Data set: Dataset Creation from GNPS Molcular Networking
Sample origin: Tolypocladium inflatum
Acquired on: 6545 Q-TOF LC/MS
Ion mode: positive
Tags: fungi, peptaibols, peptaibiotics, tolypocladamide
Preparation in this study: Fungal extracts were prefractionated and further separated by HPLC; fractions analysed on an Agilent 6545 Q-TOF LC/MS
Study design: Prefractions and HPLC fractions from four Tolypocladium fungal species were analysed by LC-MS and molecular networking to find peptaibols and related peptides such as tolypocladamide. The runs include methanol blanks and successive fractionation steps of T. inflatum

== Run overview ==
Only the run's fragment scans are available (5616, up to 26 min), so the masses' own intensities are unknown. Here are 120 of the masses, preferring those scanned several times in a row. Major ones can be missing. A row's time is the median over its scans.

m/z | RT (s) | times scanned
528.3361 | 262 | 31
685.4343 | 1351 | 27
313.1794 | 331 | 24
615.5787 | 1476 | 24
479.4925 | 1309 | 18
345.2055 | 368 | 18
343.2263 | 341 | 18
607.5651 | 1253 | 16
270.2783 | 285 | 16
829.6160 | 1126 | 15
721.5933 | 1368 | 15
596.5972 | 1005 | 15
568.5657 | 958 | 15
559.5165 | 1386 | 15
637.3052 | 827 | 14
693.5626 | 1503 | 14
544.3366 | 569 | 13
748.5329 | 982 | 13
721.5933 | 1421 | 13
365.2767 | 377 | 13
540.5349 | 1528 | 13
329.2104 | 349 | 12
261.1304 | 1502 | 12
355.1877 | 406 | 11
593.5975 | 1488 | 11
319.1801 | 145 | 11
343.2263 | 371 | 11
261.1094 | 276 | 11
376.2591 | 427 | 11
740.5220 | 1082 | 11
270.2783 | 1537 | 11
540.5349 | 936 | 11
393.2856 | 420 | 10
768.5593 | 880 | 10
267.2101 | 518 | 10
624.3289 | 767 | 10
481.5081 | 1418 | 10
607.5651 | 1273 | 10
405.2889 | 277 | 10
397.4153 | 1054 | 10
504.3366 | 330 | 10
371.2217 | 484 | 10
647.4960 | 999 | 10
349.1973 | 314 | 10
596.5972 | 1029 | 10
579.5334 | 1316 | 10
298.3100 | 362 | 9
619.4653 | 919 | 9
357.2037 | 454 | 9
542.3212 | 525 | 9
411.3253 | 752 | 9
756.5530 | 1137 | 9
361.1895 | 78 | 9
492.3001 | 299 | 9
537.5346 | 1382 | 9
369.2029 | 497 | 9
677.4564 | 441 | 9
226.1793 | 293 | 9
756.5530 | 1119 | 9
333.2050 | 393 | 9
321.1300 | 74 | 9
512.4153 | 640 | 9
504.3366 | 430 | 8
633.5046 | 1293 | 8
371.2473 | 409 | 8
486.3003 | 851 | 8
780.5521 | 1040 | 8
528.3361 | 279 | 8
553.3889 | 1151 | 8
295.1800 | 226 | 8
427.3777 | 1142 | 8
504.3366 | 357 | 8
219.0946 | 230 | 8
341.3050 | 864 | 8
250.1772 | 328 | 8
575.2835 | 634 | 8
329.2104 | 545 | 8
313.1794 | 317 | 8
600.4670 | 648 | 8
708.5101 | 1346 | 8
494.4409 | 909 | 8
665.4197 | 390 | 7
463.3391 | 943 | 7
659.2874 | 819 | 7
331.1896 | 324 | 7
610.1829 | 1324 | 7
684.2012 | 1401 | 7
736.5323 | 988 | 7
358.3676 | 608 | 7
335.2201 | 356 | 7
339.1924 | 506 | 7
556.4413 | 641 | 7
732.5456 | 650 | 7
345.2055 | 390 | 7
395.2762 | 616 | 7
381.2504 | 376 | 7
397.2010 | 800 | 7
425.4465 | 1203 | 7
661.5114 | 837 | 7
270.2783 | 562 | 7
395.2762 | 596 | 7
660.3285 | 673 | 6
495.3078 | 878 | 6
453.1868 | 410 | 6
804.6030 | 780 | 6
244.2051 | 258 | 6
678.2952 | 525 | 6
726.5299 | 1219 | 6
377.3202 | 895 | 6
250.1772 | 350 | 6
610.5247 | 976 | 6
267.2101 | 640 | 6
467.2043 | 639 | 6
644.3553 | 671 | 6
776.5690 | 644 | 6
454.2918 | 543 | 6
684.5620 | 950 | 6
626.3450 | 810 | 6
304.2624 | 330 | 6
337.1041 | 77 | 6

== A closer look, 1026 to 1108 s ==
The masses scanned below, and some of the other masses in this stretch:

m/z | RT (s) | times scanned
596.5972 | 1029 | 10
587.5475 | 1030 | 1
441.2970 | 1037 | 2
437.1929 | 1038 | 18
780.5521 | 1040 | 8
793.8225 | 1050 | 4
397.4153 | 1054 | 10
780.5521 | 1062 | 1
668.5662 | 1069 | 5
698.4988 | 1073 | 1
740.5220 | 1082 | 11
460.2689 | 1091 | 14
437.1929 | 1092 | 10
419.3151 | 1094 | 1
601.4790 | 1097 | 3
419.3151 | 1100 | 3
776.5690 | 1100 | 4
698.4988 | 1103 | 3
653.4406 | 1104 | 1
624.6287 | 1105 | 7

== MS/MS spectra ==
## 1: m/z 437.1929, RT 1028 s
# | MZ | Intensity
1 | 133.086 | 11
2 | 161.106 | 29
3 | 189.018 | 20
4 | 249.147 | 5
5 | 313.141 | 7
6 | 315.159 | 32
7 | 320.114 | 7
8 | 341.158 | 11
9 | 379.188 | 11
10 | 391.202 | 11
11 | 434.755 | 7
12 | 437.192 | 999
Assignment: [M+Na]+ of C24H30O6; best candidate, uncertain: Eplerenone, COC(=O)C1CC2=CC(=O)CCC2(C)C23OC2CC2(C)C(CCC24CCC(=O)O4)C13. Class: Prenol lipids. This scan alone may not settle the call.
Assigned peaks: 437.192: C24H30NaO6+ precursor | 379.188: C22H28NaO4+ (C2H2O2 lost) | 315.159: C19H23O4+ | 313.141: C17H22NaO4+
Structure candidates for C24H30O6 [M+Na]+, most likely first: Eplerenone, COC(=O)C1CC2=CC(=O)CCC2(C)C23OC2CC2(C)C(CCC24CCC(=O)O4)C13 (51%) | not listed (49%)

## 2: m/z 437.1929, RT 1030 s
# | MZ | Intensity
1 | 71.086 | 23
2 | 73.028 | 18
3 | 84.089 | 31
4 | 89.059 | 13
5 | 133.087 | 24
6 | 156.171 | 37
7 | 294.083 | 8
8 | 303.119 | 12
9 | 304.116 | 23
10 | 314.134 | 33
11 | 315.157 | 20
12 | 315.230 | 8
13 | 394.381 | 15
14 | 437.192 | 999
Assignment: Ion formula probably C24H30NaO6+. This scan alone may not settle the call.

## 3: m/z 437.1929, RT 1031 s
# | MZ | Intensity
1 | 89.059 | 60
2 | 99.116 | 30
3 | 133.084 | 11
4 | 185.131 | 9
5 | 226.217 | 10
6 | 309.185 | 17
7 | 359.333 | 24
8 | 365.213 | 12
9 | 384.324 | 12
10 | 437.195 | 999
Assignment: [M+Na]+ of C24H30O6; best candidate, uncertain: Eplerenone, COC(=O)C1CC2=CC(=O)CCC2(C)C23OC2CC2(C)C(CCC24CCC(=O)O4)C13. Class: Prenol lipids. This scan alone may not settle the call.
Assigned peaks: 437.195: C24H30NaO6+ precursor | 309.185: C21H25O2+ | 185.131: C14H17+ | 99.116: C7H15+
Structure candidates for C24H30O6 [M+Na]+, most likely first: Eplerenone, COC(=O)C1CC2=CC(=O)CCC2(C)C23OC2CC2(C)C(CCC24CCC(=O)O4)C13 (51%) | not listed (49%)

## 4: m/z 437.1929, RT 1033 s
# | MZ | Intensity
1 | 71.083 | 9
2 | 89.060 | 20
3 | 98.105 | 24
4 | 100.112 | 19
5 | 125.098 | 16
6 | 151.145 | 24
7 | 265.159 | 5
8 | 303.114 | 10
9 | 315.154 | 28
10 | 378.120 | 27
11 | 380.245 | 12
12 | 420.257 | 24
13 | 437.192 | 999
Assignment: Ion formula probably C24H30NaO6+. This scan alone may not settle the call.

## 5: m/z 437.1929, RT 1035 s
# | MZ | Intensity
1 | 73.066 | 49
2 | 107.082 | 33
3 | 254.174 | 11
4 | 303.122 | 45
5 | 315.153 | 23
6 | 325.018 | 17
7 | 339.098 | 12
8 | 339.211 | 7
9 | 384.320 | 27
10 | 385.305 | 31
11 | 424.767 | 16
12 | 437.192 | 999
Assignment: [M+Na]+ of C24H30O6; best candidate, uncertain: Eplerenone, COC(=O)C1CC2=CC(=O)CCC2(C)C23OC2CC2(C)C(CCC24CCC(=O)O4)C13. Class: Prenol lipids. This scan alone may not settle the call.
Assigned peaks: 437.192: C24H30NaO6+ precursor | 303.122: C17H19O5+ | 73.066: C4H9O+
Structure candidates for C24H30O6 [M+Na]+, most likely first: Eplerenone, COC(=O)C1CC2=CC(=O)CCC2(C)C23OC2CC2(C)C(CCC24CCC(=O)O4)C13 (51%) | not listed (49%)

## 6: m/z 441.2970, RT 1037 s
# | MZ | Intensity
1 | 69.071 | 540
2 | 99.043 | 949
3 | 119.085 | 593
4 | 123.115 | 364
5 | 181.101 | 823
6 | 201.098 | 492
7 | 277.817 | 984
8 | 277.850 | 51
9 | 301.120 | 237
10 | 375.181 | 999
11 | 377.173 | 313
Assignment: Ion formula probably C26H42NaO4+. This scan alone may not settle the call.

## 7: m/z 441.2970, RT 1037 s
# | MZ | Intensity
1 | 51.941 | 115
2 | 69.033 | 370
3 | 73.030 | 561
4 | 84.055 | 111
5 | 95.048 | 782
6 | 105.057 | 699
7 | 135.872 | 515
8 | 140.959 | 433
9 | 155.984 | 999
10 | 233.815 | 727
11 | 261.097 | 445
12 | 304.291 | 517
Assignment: Ion formula probably C26H42NaO4+. This scan alone may not settle the call. Some main peaks are unassigned, so the spectrum may be mixed.

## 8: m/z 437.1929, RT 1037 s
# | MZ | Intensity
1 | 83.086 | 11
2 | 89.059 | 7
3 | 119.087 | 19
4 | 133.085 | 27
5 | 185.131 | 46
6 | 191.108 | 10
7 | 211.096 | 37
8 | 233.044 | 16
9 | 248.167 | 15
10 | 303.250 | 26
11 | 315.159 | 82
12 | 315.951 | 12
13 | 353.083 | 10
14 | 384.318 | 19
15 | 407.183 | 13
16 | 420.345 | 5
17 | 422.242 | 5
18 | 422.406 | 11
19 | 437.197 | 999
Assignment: Mass differences fit CH2O to 407.183. Fragments with one fitting formula: 83.086 C6H11+.

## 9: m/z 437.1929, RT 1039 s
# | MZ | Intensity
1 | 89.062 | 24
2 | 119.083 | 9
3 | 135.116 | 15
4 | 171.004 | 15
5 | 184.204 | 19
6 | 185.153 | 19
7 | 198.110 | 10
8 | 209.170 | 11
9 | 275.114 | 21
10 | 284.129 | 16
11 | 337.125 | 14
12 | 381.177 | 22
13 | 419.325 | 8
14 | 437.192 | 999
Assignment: Ion formula probably C24H30NaO6+. This scan alone may not settle the call.

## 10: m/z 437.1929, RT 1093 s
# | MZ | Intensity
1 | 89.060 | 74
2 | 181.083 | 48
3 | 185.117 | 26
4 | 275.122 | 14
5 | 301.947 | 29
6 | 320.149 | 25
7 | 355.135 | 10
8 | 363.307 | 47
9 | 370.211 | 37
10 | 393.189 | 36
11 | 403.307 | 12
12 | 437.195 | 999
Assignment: Ion formula probably C24H30NaO6+. This scan alone may not settle the call.

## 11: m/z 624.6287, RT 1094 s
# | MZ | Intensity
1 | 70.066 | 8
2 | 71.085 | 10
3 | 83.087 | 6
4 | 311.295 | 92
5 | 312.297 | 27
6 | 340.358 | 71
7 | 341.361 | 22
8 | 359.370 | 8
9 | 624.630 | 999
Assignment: Tentatively 2-[2-hydroxyethyl(octadecyl)amino]ethyl octadecanoate, CCCCCCCCCCCCCCCCCCN(CCO)CCOC(=O)CCCCCCCCCCCCCCCCC or a related isomer (C40H81NO3, [M+H]+). Class: Fatty Acyls.
Assigned peaks: 624.630: C40H82NO3+ precursor | 340.358: C22H46NO+ | 311.295: C20H39O2+ | 71.085: C5H11+ | 70.066: C4H8N+

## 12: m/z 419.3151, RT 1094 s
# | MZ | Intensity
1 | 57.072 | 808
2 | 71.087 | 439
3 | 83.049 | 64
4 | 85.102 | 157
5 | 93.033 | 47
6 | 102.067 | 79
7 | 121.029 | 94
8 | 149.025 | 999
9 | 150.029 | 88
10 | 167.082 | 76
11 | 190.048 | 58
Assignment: Ion formula C26H43O4+; adduct and structure open. This scan alone may not settle the call.

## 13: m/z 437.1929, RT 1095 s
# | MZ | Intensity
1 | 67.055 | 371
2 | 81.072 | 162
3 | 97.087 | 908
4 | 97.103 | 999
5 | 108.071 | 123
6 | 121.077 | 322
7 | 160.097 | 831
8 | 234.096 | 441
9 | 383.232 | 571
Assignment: Ion formula probably C24H30NaO6+. This scan alone may not settle the call. Some main peaks are unassigned, so the spectrum may be mixed.

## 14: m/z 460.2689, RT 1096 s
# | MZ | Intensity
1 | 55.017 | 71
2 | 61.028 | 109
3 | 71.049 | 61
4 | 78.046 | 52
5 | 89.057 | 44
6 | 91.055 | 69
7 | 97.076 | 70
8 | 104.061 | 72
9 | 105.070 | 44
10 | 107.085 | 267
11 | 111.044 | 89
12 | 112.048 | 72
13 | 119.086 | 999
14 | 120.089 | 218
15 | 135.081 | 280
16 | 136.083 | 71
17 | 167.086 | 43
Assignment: Fragments with one fitting formula: 135.081 C9H11O+, 119.086 C9H11+, 111.044 C6H7O2+, 107.085 C8H11+, 97.076 C5H9N2+, 71.049 C4H7O+, 61.028 C2H5O2+, 55.017 C3H3O+.

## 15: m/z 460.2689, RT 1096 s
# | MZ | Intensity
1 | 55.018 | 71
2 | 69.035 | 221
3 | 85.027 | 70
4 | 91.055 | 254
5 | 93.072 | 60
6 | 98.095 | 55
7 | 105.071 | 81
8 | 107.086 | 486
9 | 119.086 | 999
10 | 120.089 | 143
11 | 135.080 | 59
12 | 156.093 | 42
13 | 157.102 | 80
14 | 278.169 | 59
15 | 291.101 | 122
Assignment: Fragments with one fitting formula: 107.086 C8H11+, 91.055 C7H7+.

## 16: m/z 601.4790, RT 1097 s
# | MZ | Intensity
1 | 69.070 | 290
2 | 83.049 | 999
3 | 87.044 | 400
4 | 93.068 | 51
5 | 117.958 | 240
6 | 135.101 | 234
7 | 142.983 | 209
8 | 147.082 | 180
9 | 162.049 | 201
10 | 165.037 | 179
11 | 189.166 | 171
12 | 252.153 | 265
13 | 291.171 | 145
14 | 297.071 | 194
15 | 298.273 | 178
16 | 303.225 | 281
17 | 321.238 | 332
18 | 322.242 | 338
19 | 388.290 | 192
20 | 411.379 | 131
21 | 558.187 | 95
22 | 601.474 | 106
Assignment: Fragments with one fitting formula: 135.101 C6H15O3+, 87.044 C4H7O2+, 83.049 C5H7O+, 69.070 C5H9+.

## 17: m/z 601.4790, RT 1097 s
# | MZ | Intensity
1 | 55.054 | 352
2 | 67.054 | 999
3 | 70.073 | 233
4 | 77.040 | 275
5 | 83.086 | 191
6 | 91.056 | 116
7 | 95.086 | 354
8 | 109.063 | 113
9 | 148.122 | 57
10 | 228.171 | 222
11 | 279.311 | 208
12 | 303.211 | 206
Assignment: Fragments with one fitting formula: 83.086 C6H11+, 67.054 C5H7+, 55.054 C4H7+.

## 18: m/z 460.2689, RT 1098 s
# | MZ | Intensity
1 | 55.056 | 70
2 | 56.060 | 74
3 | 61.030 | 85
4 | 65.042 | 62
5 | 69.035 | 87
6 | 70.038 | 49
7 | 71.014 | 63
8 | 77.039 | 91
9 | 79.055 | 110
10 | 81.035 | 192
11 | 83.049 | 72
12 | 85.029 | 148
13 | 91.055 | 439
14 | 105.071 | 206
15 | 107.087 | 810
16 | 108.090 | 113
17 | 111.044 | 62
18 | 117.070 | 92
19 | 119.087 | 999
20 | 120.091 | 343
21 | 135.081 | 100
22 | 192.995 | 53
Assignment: Fragments with one fitting formula: 111.044 C6H7O2+, 83.049 C5H7O+.

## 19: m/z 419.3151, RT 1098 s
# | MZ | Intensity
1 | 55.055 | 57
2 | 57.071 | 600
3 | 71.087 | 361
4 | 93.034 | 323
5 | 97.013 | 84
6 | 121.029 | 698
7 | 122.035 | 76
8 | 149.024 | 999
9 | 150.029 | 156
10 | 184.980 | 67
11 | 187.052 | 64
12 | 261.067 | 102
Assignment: Likely formula C26H42O4 ([M+H]+, ion C26H43O4+). Class: Benzene and substituted derivatives. This scan alone may not settle the call.
Assigned peaks: 149.024: C8H5O3+ | 121.029: C7H5O2+ | 93.034: C6H5O+ | 55.055: C4H7+

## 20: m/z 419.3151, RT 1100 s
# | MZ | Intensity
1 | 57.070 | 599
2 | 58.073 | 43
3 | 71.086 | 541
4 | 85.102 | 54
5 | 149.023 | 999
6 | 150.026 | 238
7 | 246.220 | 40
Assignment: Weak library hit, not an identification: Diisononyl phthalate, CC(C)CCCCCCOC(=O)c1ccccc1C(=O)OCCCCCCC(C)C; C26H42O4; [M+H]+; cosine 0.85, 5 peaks. Ranked ion formulas (unconfirmed): C26H43O4+, score 0.81. If C26H43O4+: assigned ions: 149.023 C8H5O3+, 85.102 C6H13+, 71.086 C5H11+, 57.070 C4H9+.

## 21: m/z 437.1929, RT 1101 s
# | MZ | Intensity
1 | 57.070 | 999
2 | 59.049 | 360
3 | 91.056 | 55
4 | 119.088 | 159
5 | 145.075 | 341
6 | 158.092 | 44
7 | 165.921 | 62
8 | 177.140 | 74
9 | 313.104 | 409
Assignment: [M+Na]+ of C24H30O6; best candidate, uncertain: Eplerenone, COC(=O)C1CC2=CC(=O)CCC2(C)C23OC2CC2(C)C(CCC24CCC(=O)O4)C13. This scan alone may not settle the call.
Assigned peaks: 313.104: C16H18NaO5+ | 59.049: C3H7O+ | 57.070: C4H9+
Structure candidates for C24H30O6 [M+Na]+, most likely first: Eplerenone, COC(=O)C1CC2=CC(=O)CCC2(C)C23OC2CC2(C)C(CCC24CCC(=O)O4)C13 (60%) | not listed (40%)

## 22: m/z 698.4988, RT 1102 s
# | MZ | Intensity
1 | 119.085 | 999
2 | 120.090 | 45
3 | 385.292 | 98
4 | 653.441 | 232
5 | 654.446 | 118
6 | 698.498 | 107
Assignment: Mass differences fit C2H7N to 653.441. Fragments with one fitting formula: 119.085 C9H11+.

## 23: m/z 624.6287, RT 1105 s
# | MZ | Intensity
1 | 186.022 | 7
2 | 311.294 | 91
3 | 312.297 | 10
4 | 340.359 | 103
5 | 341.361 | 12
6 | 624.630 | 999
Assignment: Ion formula C40H82NO3+; adduct and structure open.

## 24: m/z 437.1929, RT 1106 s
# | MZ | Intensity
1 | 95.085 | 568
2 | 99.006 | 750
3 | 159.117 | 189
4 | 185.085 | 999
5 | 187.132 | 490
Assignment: Ion formula probably C24H30NaO6+. This scan alone may not settle the call.

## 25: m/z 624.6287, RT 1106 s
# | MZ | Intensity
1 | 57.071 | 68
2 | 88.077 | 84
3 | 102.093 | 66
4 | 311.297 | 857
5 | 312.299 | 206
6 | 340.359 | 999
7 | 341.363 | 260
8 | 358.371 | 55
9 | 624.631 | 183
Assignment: Ion formula C40H82NO3+; adduct and structure open. This scan alone may not settle the call.

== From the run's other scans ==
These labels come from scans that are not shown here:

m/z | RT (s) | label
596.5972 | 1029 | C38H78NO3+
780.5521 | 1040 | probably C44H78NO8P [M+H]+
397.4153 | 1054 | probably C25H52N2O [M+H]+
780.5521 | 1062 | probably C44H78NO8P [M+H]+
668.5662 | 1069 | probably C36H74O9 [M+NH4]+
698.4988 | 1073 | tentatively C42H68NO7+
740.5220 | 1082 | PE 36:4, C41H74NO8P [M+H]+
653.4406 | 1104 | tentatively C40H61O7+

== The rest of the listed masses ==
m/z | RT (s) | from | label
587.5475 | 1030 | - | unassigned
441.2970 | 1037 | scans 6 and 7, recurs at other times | tentatively C26H42NaO4+ (perhaps background, or a peak's tail)
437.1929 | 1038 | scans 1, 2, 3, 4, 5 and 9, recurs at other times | tentatively Eplerenone, C24H30O6 [M+Na]+ (perhaps background, or a peak's tail)
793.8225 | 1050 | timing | probably [2M+H]+ of the molecule that gives 397.4153 (C25H52N2O)
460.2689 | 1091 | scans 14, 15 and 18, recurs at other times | unassigned (perhaps background, or a peak's tail)
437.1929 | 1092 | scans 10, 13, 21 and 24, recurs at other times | tentatively Eplerenone, C24H30O6 [M+Na]+ (perhaps background, or a peak's tail)
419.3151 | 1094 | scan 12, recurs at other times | probably C26H43O4+ (perhaps background, or a peak's tail)
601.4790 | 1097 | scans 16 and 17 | unassigned
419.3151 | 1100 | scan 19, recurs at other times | probably C26H42O4 [M+H]+ (perhaps background, or a peak's tail)
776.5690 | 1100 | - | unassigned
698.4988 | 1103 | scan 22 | unassigned
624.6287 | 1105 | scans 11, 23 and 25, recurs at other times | tentatively 2-[2-hydroxyethyl(octadecyl)amino]ethyl octadecanoate or an isomer, C40H81NO3 [M+H]+, usually a lab contaminant (perhaps background, or a peak's tail)

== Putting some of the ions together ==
- At 1054 s, 2 masses probably come from one molecule, C25H52N2O: 397.4153 [M+H]+ and 793.8225 [2M+H]+.